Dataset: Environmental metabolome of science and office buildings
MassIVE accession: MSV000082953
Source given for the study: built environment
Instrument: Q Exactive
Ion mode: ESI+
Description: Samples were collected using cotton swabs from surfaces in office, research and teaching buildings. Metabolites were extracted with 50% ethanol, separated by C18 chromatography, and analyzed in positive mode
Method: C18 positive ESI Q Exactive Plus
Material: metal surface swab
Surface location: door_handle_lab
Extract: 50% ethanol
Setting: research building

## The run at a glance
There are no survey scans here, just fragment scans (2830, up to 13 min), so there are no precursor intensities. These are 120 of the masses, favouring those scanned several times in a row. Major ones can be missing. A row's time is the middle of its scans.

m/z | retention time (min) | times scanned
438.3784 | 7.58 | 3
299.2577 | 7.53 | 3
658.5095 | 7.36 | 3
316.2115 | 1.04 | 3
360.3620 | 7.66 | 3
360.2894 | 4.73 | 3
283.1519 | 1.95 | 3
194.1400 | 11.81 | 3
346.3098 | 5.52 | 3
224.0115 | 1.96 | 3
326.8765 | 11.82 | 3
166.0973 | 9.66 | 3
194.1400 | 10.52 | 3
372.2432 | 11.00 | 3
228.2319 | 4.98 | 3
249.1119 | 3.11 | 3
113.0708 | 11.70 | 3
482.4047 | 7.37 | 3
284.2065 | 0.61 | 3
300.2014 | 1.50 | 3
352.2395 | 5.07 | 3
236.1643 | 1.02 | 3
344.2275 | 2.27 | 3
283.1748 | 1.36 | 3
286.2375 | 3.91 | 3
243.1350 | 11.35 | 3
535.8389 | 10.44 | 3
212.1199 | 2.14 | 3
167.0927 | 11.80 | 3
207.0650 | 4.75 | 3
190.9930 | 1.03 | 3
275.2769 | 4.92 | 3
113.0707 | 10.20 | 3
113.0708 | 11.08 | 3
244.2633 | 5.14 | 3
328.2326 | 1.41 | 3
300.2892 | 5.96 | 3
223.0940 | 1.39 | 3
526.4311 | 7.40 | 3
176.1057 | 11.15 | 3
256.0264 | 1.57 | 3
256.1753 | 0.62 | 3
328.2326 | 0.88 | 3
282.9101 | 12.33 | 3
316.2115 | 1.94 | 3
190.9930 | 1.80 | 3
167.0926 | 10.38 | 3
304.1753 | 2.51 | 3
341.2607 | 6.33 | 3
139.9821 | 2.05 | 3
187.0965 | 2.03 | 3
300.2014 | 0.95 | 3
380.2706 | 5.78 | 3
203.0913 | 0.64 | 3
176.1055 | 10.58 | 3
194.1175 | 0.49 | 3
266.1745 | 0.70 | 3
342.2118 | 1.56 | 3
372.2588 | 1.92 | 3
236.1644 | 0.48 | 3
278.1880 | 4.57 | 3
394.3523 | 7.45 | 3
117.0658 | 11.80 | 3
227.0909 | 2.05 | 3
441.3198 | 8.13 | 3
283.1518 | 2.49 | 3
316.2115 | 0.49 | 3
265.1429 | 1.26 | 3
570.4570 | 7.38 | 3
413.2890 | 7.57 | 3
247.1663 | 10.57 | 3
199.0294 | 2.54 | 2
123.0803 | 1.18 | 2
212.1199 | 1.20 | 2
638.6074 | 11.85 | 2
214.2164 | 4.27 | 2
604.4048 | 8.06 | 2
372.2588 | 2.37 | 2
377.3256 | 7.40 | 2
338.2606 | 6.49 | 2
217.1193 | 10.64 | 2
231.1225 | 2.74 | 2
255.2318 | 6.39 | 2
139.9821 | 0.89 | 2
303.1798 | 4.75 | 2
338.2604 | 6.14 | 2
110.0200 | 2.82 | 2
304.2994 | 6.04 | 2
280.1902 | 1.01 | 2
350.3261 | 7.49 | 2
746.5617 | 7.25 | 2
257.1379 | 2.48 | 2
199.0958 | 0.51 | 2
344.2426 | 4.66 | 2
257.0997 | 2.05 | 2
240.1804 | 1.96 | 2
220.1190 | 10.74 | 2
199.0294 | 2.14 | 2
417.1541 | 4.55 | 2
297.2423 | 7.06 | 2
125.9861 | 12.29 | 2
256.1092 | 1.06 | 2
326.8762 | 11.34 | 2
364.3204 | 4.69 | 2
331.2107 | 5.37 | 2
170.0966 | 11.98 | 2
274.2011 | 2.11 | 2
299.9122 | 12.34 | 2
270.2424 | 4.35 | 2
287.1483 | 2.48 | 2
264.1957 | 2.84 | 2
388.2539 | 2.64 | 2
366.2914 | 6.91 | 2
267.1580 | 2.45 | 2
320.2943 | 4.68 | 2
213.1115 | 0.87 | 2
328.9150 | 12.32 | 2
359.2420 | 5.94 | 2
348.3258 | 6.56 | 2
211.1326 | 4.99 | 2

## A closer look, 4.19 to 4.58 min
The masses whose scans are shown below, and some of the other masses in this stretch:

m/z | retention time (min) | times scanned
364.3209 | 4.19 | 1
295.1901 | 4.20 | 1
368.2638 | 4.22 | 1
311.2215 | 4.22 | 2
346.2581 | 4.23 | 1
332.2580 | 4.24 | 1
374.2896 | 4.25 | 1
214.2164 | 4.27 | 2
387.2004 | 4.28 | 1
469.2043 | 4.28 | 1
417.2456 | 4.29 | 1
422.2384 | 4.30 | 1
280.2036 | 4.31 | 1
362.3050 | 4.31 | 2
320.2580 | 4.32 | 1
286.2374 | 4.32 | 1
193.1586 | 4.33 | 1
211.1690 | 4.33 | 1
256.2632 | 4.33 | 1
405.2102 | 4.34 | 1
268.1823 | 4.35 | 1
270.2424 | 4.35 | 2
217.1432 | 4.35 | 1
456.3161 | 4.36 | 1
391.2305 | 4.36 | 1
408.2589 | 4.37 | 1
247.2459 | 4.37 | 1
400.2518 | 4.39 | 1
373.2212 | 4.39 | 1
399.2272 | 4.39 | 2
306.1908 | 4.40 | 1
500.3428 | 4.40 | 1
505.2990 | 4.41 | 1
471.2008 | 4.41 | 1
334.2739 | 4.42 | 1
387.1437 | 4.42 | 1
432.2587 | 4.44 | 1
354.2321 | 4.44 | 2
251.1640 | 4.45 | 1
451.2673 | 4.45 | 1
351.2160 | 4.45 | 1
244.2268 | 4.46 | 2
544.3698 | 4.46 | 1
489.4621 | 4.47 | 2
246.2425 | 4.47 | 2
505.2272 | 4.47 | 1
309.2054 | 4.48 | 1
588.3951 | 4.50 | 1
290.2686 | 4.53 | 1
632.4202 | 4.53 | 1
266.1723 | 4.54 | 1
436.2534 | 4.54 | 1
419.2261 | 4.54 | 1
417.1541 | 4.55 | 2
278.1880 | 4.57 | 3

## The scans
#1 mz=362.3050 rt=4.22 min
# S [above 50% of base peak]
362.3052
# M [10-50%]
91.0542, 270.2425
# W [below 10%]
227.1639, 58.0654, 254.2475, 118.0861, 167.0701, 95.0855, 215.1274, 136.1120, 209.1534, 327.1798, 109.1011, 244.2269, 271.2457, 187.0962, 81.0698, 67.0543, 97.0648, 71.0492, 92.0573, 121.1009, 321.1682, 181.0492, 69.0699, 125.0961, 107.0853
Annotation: Ion C23H40NO2+, likely [M]+ of C23H40NO2; structure open. Estimated probability 0.80.
Assigned peaks:
- 362.3052 C23H40NO2+ precursor
- 270.2425 C16H32NO2+ loss of C7H8
- 254.2475 C16H32NO+
- 244.2269 C14H30NO2+
- 209.1534 C13H21O2+
- 136.1120 C9H14N+
- 125.0961 C8H13O+
- 121.1009 C9H13+
- 118.0861 C5H12NO2+
- 109.1011 C8H13+
- 97.0648 C6H9O+
- 95.0855 C7H11+
- 91.0542 C7H7+
- 81.0698 C6H9+
- 71.0492 C4H7O+
- 69.0699 C5H9+
- 67.0543 C5H7+
- 58.0654 C3H8N+
Structure candidates for C23H40NO2 [M]+, most likely first:
- 0.11 C[N+](C)(CCCCCCCCCCCCCC(=O)O)Cc1ccccc1
- 0.89 something else

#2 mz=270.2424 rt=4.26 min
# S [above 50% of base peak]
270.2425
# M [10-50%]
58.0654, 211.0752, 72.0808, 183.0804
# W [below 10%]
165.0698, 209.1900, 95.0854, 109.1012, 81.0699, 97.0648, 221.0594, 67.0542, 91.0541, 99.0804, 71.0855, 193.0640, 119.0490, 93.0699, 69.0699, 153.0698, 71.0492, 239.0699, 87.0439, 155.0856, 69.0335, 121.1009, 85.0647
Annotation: Best ion formula, uncertain: C16H32NO2+. Estimated probability 0.63.
Assigned peaks:
- 270.2425 C16H32NO2+ precursor
- 209.1900 C14H25O+ loss of C2H7NO
- 121.1009 C9H13+
- 109.1012 C8H13+
- 99.0804 C6H11O+
- 97.0648 C6H9O+
- 95.0854 C7H11+
- 93.0699 C7H9+
- 91.0541 C7H7+
- 87.0439 C4H7O2+
- 85.0647 C5H9O+
- 81.0699 C6H9+
- 72.0808 C4H10N+
- 71.0855 C5H11+
- 71.0492 C4H7O+
- 69.0699 C5H9+
- 69.0335 C4H5O+
- 67.0542 C5H7+
- 58.0654 C3H8N+

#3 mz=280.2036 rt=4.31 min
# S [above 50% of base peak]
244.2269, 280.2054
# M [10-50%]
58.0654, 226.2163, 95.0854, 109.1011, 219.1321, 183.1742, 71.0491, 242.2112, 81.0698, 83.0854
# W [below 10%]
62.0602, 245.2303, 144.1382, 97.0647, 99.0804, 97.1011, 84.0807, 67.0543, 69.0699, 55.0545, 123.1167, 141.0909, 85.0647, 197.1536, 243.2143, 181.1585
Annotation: Precursor loses HCl to 244.2269. Fragments with one fitting formula: 144.1382 C8H18NO+, 141.0909 C8H13O2+, 123.1167 C9H15+, 109.1011 C8H13+, 99.0804 C6H11O+, 97.1011 C7H13+, 97.0647 C6H9O+, 95.0854 C7H11+, 84.0807 C5H10N+, 83.0854 C6H11+, 81.0698 C6H9+, 71.0491 C4H7O+, 69.0699 C5H9+, 67.0543 C5H7+, 62.0602 C2H8NO+, 58.0654 C3H8N+, 55.0545 C4H7+.

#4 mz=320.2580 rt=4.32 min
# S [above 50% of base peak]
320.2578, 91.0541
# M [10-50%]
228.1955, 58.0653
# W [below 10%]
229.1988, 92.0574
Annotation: Ion C20H34NO2+, likely [M]+ of C20H34NO2; structure open. Estimated probability 0.94. Likely class: Benzene and substituted derivatives.
Assigned peaks:
- 320.2578 C20H34NO2+ precursor
- 228.1955 C13H26NO2+ loss of C7H8
- 91.0541 C7H7+
- 58.0653 C3H8N+
Structure candidates for C20H34NO2 [M]+, most likely first:
- 0.17 C[N+](C)(CCCCCCCCCCC(=O)O)Cc1ccccc1 (in silico)
- 0.83 something else

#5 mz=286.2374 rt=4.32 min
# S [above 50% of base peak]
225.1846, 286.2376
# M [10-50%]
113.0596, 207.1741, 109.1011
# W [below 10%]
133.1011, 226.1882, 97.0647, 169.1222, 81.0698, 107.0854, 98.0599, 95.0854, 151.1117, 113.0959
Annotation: The ion is C16H32NO3+. Estimated probability 0.92.
Assigned peaks:
- 286.2376 C16H32NO3+ precursor
- 225.1846 C14H25O2+ loss of C2H7NO
- 207.1741 C14H23O+
- 169.1222 C10H17O2+
- 133.1011 C10H13+
- 113.0596 C6H9O2+
- 109.1011 C8H13+
- 97.0647 C6H9O+

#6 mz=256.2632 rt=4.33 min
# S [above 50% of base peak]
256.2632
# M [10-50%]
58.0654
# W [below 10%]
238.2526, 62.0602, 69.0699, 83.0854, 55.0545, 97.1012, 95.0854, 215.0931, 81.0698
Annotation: The ion is C16H34NO+. Estimated probability 1.00.
Assigned peaks:
- 256.2632 C16H34NO+ precursor
- 238.2526 C16H32N+ loss of H2O
- 97.1012 C7H13+
- 83.0854 C6H11+
- 69.0699 C5H9+
- 62.0602 C2H8NO+
- 58.0654 C3H8N+
- 55.0545 C4H7+

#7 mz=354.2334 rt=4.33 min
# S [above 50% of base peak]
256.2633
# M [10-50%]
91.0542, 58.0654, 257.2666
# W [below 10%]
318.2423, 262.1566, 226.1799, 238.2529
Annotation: Fragments with one fitting formula: 91.0542 C7H7+, 58.0654 C3H8N+. Often a marker: 91.0542 (benzyl or tropylium); isomers are possible.

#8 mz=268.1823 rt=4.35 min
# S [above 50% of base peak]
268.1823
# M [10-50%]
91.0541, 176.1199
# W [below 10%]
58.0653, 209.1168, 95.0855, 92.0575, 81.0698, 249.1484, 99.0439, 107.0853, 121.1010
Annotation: Ion C16H27ClN+, likely [M]+ of C16H27ClN; structure open. Estimated probability 0.83.
Assigned peaks:
- 268.1823 C16H27ClN+ precursor
- 176.1199 C9H19ClN+ loss of C7H8
- 95.0855 C7H11+
- 91.0541 C7H7+
- 58.0653 C3H8N+
Structure candidates, most likely first:
- 0.15 C[N+](C)(CCCCCCCCl)Cc1ccccc1 as [M]+ (in silico)
- 0.08 N-benzyl-N-(2-chloroethyl)heptan-1-amine, CCCCCCCN(CCCl)Cc1ccccc1 as [M+H]+
- 0.77 something else

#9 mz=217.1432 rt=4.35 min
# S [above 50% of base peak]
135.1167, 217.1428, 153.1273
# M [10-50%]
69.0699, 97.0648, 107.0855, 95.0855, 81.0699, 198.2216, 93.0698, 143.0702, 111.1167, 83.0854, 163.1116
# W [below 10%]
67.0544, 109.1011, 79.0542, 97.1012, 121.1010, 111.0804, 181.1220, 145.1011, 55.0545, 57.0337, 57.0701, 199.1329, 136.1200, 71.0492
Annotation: The ion is C11H21O4+. Estimated probability 1.00.
Assigned peaks:
- 217.1428 C11H21O4+ precursor
- 199.1329 C11H19O3+ loss of H2O
- 181.1220 C11H17O2+ loss of 2 H2O
- 163.1116 C11H15O+ loss of 3 H2O
- 153.1273 C10H17O+ loss of CH2O2 + H2O
- 145.1011 C11H13+
- 143.0702 C7H11O3+ loss of C4H10O
- 135.1167 C10H15+
- 121.1010 C9H13+
- 111.1167 C8H15+
- 111.0804 C7H11O+
- 109.1011 C8H13+
- 107.0855 C8H11+
- 97.1012 C7H13+
- 97.0648 C6H9O+
- 95.0855 C7H11+
- 93.0698 C7H9+
- 83.0854 C6H11+
- 81.0699 C6H9+
- 79.0542 C6H7+
- 71.0492 C4H7O+
- 69.0699 C5H9+
- 67.0544 C5H7+
- 57.0701 C4H9+
- 57.0337 C3H5O+
- 55.0545 C4H7+

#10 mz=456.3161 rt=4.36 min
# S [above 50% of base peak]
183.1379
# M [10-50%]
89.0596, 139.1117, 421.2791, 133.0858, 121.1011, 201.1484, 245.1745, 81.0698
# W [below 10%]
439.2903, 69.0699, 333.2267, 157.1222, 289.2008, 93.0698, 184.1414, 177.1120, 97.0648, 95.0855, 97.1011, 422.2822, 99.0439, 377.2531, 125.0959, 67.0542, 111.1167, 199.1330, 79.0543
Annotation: Ion C21H46NO9+, likely [M+NH4]+ of C21H42O9; structure open. Estimated probability 0.98.
Assigned peaks:
- 439.2903 C21H43O9+ loss of NH3
- 421.2791 C21H41O8+ loss of H2O + NH3
- 245.1745 C13H25O4+
- 201.1484 C11H21O3+
- 183.1379 C11H19O2+
- 177.1120 C8H17O4+
- 157.1222 C9H17O2+
- 139.1117 C9H15O+
- 133.0858 C6H13O3+
- 121.1011 C9H13+
- 99.0439 C5H7O2+
- 97.1011 C7H13+
- 97.0648 C6H9O+
- 95.0855 C7H11+
- 93.0698 C7H9+
- 89.0596 C4H9O2+
- 81.0698 C6H9+
- 69.0699 C5H9+
Structure candidates for C21H42O9 [M+NH4]+, most likely first:
- 0.07 O=C(CCCCCCCCO)OCCOCCOCCOCCOCCOCCO (in silico)
- 0.03 O=C(O)CCCCCCCCOCCOCCOCCOCCOCCOCCO (in silico)
- 0.90 something else

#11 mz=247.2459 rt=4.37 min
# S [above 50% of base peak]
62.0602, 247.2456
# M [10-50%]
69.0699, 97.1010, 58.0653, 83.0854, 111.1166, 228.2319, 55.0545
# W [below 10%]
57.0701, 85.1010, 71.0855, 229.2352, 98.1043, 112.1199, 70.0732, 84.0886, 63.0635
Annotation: Ion C14H32NO2+, likely [M+H]+ of C14H31NO2; structure open. What was isolated is the M+1 isotope of that ion. Estimated probability 0.79.

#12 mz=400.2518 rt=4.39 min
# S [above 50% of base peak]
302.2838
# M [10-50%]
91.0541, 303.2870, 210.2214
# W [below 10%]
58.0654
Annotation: Fragments with one fitting formula: 91.0541 C7H7+. Often a marker: 91.0541 (benzyl or tropylium); isomers are possible. Candidate ion formulas, none certain: C21H38NO4S+ 0.47.

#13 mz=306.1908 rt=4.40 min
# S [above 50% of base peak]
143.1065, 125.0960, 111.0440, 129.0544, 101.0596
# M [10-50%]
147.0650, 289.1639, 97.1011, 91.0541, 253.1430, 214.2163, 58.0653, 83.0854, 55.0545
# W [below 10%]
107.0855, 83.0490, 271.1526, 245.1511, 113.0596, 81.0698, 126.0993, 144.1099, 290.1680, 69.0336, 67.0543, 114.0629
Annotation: The ion is C14H28NO6+. Estimated probability 1.00.
Assigned peaks:
- 289.1639 C14H25O6+ loss of NH3
- 253.1430 C14H21O4+ loss of 2 H2O + NH3
- 147.0650 C6H11O4+
- 143.1065 C8H15O2+
- 129.0544 C6H9O3+
- 125.0960 C8H13O+
- 113.0596 C6H9O2+
- 111.0440 C6H7O2+
- 107.0855 C8H11+
- 101.0596 C5H9O2+
- 97.1011 C7H13+
- 91.0541 C7H7+
- 83.0854 C6H11+
- 83.0490 C5H7O+
- 81.0698 C6H9+
- 69.0336 C4H5O+
- 55.0545 C4H7+

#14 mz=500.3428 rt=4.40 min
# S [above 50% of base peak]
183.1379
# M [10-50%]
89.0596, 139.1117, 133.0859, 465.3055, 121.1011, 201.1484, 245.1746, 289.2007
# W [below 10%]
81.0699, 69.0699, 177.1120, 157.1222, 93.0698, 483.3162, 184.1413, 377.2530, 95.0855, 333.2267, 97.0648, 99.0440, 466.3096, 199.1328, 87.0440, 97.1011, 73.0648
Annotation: Ion C23H50NO10+, likely [M+NH4]+ of C23H46O10; structure open. Estimated probability 0.99.
Assigned peaks:
- 483.3162 C23H47O10+ loss of NH3
- 465.3055 C23H45O9+ loss of H2O + NH3
- 245.1746 C13H25O4+
- 201.1484 C11H21O3+
- 183.1379 C11H19O2+
- 177.1120 C8H17O4+
- 157.1222 C9H17O2+
- 139.1117 C9H15O+
- 133.0859 C6H13O3+
- 121.1011 C9H13+
- 99.0440 C5H7O2+
- 97.0648 C6H9O+
- 95.0855 C7H11+
- 93.0698 C7H9+
- 89.0596 C4H9O2+
- 81.0699 C6H9+
- 69.0699 C5H9+

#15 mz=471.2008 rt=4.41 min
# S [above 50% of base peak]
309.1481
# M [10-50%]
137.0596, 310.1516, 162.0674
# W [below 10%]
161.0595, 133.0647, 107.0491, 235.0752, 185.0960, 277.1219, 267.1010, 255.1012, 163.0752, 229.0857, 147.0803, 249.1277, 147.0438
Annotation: Best ion formula, uncertain: C26H31O8+. Estimated probability 0.75.
Assigned peaks:
- 309.1481 C20H21O3+
- 277.1219 C19H17O2+
- 267.1010 C17H15O3+
- 255.1012 C16H15O3+
- 235.0752 C16H11O2+
- 229.0857 C14H13O3+
- 185.0960 C13H13O+
- 163.0752 C10H11O2+
- 162.0674 C10H10O2+•
- 161.0595 C10H9O2+
- 147.0803 C10H11O+
- 137.0596 C8H9O2+
- 133.0647 C9H9O+
- 107.0491 C7H7O+

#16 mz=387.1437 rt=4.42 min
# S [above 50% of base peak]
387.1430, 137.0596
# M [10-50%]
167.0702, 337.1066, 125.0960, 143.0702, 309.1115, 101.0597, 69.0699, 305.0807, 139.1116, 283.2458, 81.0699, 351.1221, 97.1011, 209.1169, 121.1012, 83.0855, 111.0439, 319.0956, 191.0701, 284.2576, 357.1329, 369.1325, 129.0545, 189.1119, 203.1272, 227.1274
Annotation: The ion is C21H23O7+. A better scan would help confirm this. Estimated probability 0.97.
Assigned peaks:
- 387.1430 C21H23O7+ precursor
- 369.1325 C21H21O6+ loss of H2O
- 357.1329 C20H21O6+ loss of CH2O
- 351.1221 C21H19O5+ loss of 2 H2O
- 337.1066 C20H17O5+
- 319.0956 C20H15O4+
- 309.1115 C19H17O4+ loss of C2H6O3
- 305.0807 C19H13O4+
- 209.1169 C12H17O3+
- 191.0701 C11H11O3+
- 189.1119 C9H17O4+
- 167.0702 C9H11O3+
- 143.0702 C7H11O3+
- 139.1116 C9H15O+
- 137.0596 C8H9O2+
- 129.0545 C6H9O3+
- 125.0960 C8H13O+
- 121.1012 C9H13+
- 111.0439 C6H7O2+
- 101.0597 C5H9O2+
- 97.1011 C7H13+
- 83.0855 C6H11+
- 81.0699 C6H9+
- 69.0699 C5H9+

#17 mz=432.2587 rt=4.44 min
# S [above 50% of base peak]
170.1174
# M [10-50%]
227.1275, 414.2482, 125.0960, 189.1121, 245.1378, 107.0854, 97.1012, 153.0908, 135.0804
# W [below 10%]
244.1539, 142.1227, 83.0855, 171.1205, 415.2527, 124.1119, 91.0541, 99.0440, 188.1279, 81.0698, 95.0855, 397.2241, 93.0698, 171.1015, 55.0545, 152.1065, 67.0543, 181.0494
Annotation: Ion C21H38NO8+, likely [M+H]+ of C21H37NO8; structure open. Estimated probability 0.93.
Assigned peaks:
- 414.2482 C21H36NO7+ loss of H2O
- 245.1378 C12H21O5+
- 244.1539 C12H22NO4+
- 227.1275 C12H19O4+
- 189.1121 C9H17O4+
- 188.1279 C9H18NO3+
- 170.1174 C9H16NO2+
- 153.0908 C9H13O2+
- 142.1227 C8H16NO+
- 135.0804 C9H11O+
- 125.0960 C8H13O+
- 124.1119 C8H14N+
- 107.0854 C8H11+
- 99.0440 C5H7O2+
- 97.1012 C7H13+
- 95.0855 C7H11+
- 93.0698 C7H9+
- 91.0541 C7H7+
- 83.0855 C6H11+
- 81.0698 C6H9+

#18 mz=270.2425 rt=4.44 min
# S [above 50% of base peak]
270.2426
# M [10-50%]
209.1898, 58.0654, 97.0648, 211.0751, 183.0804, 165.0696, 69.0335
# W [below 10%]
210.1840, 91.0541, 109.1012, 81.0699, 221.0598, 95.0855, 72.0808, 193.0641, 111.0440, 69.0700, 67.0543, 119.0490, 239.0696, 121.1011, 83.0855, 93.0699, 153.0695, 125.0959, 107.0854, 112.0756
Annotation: Best ion formula, uncertain: C16H32NO2+. Estimated probability 0.63.
Assigned peaks:
- 270.2426 C16H32NO2+ precursor
- 209.1898 C14H25O+ loss of C2H7NO
- 125.0959 C8H13O+
- 121.1011 C9H13+
- 112.0756 C6H10NO+
- 111.0440 C6H7O2+
- 109.1012 C8H13+
- 107.0854 C8H11+
- 97.0648 C6H9O+
- 95.0855 C7H11+
- 93.0699 C7H9+
- 91.0541 C7H7+
- 83.0855 C6H11+
- 81.0699 C6H9+
- 72.0808 C4H10N+
- 69.0700 C5H9+
- 69.0335 C4H5O+
- 67.0543 C5H7+
- 58.0654 C3H8N+

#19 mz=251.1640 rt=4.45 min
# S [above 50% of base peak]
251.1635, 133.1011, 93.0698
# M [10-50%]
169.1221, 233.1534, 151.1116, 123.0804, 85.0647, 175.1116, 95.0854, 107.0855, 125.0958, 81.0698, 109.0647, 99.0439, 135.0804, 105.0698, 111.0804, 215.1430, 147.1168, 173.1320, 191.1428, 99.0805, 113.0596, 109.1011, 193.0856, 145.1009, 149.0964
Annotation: The ion is C15H23O3+. Estimated probability 1.00.
Assigned peaks:
- 251.1635 C15H23O3+ precursor
- 233.1534 C15H21O2+ loss of H2O
- 215.1430 C15H19O+ loss of 2 H2O
- 193.0856 C11H13O3+ loss of C4H10
- 191.1428 C13H19O+ loss of C2H4O2
- 175.1116 C12H15O+ loss of C3H8O2
- 173.1320 C13H17+ loss of C2H6O3
- 169.1221 C10H17O2+ loss of C5H6O
- 151.1116 C10H15O+
- 149.0964 C10H13O+
- 147.1168 C11H15+
- 145.1009 C11H13+
- 135.0804 C9H11O+
- 133.1011 C10H13+
- 125.0958 C8H13O+
- 123.0804 C8H11O+
- 113.0596 C6H9O2+
- 111.0804 C7H11O+
- 109.1011 C8H13+
- 109.0647 C7H9O+
- 107.0855 C8H11+
- 105.0698 C8H9+
- 99.0805 C6H11O+
- 99.0439 C5H7O2+
- 95.0854 C7H11+
- 93.0698 C7H9+
- 85.0647 C5H9O+
- 81.0698 C6H9+

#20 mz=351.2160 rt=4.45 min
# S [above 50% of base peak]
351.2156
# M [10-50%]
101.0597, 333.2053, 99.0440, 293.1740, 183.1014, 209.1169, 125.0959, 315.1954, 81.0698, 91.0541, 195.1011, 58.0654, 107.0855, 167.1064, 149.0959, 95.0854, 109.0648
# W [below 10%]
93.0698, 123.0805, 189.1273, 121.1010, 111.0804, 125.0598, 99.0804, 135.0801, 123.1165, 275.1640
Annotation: The ion is C20H31O5+. Estimated probability 1.00.
Assigned peaks:
- 351.2156 C20H31O5+ precursor
- 333.2053 C20H29O4+ loss of H2O
- 315.1954 C20H27O3+ loss of 2 H2O
- 293.1740 C17H25O4+ loss of C3H6O
- 275.1640 C17H23O3+ loss of C3H8O2
- 209.1169 C12H17O3+
- 195.1011 C11H15O3+
- 189.1273 C13H17O+
- 183.1014 C10H15O3+
- 167.1064 C10H15O2+
- 149.0959 C10H13O+
- 135.0801 C9H11O+
- 125.0959 C8H13O+
- 125.0598 C7H9O2+
- 123.1165 C9H15+
- 123.0805 C8H11O+
- 121.1010 C9H13+
- 111.0804 C7H11O+
- 109.0648 C7H9O+
- 107.0855 C8H11+
- 101.0597 C5H9O2+
- 99.0804 C6H11O+
- 99.0440 C5H7O2+
- 95.0854 C7H11+
- 93.0698 C7H9+
- 91.0541 C7H7+
- 81.0698 C6H9+

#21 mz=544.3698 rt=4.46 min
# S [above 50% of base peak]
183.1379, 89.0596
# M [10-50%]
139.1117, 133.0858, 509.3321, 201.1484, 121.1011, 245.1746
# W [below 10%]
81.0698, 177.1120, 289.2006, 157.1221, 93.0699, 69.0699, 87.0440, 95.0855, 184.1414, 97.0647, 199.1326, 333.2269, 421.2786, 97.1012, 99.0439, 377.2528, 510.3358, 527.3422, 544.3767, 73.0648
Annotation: Ion C25H54NO11+, likely [M+NH4]+ of C25H50O11; structure open. Estimated probability 0.99.
Assigned peaks:
- 509.3321 C25H49O10+ loss of H2O + NH3
- 289.2006 C15H29O5+
- 245.1746 C13H25O4+
- 201.1484 C11H21O3+
- 199.1326 C11H19O3+
- 183.1379 C11H19O2+
- 177.1120 C8H17O4+
- 157.1221 C9H17O2+
- 139.1117 C9H15O+
- 133.0858 C6H13O3+
- 121.1011 C9H13+
- 99.0439 C5H7O2+
- 97.1012 C7H13+
- 97.0647 C6H9O+
- 95.0855 C7H11+
- 93.0699 C7H9+
- 89.0596 C4H9O2+
- 87.0440 C4H7O2+
- 81.0698 C6H9+
- 69.0699 C5H9+

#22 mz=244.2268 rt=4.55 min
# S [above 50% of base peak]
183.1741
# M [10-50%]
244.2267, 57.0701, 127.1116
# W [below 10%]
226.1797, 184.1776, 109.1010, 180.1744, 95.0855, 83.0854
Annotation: The ion is C14H30NO2+. Estimated probability 1.00.
Assigned peaks:
- 244.2267 C14H30NO2+ precursor
- 183.1741 C12H23O+ loss of C2H7NO
- 127.1116 C8H15O+
- 109.1010 C8H13+
- 57.0701 C4H9+

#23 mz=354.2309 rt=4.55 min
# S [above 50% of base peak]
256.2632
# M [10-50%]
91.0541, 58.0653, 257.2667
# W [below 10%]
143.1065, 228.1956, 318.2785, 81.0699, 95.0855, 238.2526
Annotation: Fragments with one fitting formula: 143.1065 C8H15O2+, 91.0541 C7H7+, 81.0699 C6H9+, 58.0653 C3H8N+. Often a marker: 91.0541 (benzyl or tropylium); isomers are possible.

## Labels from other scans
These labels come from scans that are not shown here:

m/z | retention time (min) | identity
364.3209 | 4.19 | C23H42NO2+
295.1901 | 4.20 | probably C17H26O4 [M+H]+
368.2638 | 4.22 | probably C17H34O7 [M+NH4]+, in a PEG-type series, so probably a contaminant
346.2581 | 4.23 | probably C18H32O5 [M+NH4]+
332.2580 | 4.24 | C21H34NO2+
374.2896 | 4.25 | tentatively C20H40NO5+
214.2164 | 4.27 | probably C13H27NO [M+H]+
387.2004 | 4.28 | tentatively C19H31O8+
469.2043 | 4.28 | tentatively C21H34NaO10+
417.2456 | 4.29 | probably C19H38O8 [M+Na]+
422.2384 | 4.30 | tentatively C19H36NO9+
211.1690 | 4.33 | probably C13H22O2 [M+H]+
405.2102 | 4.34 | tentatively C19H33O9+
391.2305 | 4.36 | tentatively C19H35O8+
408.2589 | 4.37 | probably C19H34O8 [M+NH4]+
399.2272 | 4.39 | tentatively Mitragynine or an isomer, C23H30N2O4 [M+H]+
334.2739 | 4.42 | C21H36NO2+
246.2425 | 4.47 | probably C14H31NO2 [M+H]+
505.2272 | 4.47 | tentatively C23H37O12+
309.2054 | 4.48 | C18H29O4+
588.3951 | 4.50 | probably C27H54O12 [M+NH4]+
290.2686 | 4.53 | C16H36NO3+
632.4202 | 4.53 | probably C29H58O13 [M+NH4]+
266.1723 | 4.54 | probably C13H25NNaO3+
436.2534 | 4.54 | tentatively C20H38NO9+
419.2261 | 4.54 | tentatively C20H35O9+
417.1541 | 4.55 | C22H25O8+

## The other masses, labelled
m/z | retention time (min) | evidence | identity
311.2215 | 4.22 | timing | probably [M+H-H2O]+ of the molecule that gives 346.2581 (C18H32O5)
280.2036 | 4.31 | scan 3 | no label
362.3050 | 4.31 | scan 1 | probably C23H40NO2 [M]+
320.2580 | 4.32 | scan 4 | probably C20H34NO2 [M]+
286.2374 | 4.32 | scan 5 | C16H32NO3+
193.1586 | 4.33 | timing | probably [M+H-H2O]+ of the molecule that gives 211.1690 (C13H22O2)
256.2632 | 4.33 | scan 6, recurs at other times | C16H34NO+ (perhaps background, or a peak's tail)
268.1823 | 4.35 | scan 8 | probably C16H27ClN [M]+
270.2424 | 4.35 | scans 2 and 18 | tentatively C16H32NO2+
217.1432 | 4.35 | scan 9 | C11H21O4+
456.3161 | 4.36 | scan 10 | probably C21H42O9 [M+NH4]+, in a PEG-type series, so probably a contaminant
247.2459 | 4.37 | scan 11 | perhaps an isotope peak of C14H32NO2+
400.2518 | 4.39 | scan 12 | no label
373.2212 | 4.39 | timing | probably [M+H-H2O]+ of the molecule that gives 408.2589 (C19H34O8)
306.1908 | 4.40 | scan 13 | C14H28NO6+
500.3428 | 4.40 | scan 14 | probably C23H46O10 [M+NH4]+, in a PEG-type series, so probably a contaminant
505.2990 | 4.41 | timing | probably [M+Na]+ of the molecule that gives 500.3428 (C23H46O10), in a PEG-type series, so probably a contaminant
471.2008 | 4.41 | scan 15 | tentatively C26H31O8+
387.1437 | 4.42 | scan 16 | probably C21H23O7+
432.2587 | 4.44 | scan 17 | probably C21H37NO8 [M+H]+
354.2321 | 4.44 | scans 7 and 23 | no label
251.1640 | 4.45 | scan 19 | C15H23O3+
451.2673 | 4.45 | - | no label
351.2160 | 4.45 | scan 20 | C20H31O5+
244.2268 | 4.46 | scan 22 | C14H30NO2+
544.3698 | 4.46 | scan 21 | probably C25H50O11 [M+NH4]+
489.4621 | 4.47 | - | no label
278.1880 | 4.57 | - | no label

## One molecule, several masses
- At 4.23 min, 2 masses probably come from one molecule, C18H32O5: 346.2581 [M+NH4]+ and 311.2215 [M+H-H2O]+.
- At 4.33 min, 2 masses probably come from one molecule, C13H22O2: 211.1690 [M+H]+ and 193.1586 [M+H-H2O]+.
- At 4.37 min, 2 masses probably come from one molecule, C19H34O8: 408.2589 [M+NH4]+ and 373.2212 [M+H-H2O]+.
- At 4.40 min, 2 masses probably come from one molecule, C23H46O10, in a PEG-type series, so probably a contaminant: 500.3428 [M+NH4]+ and 505.2990 [M+Na]+.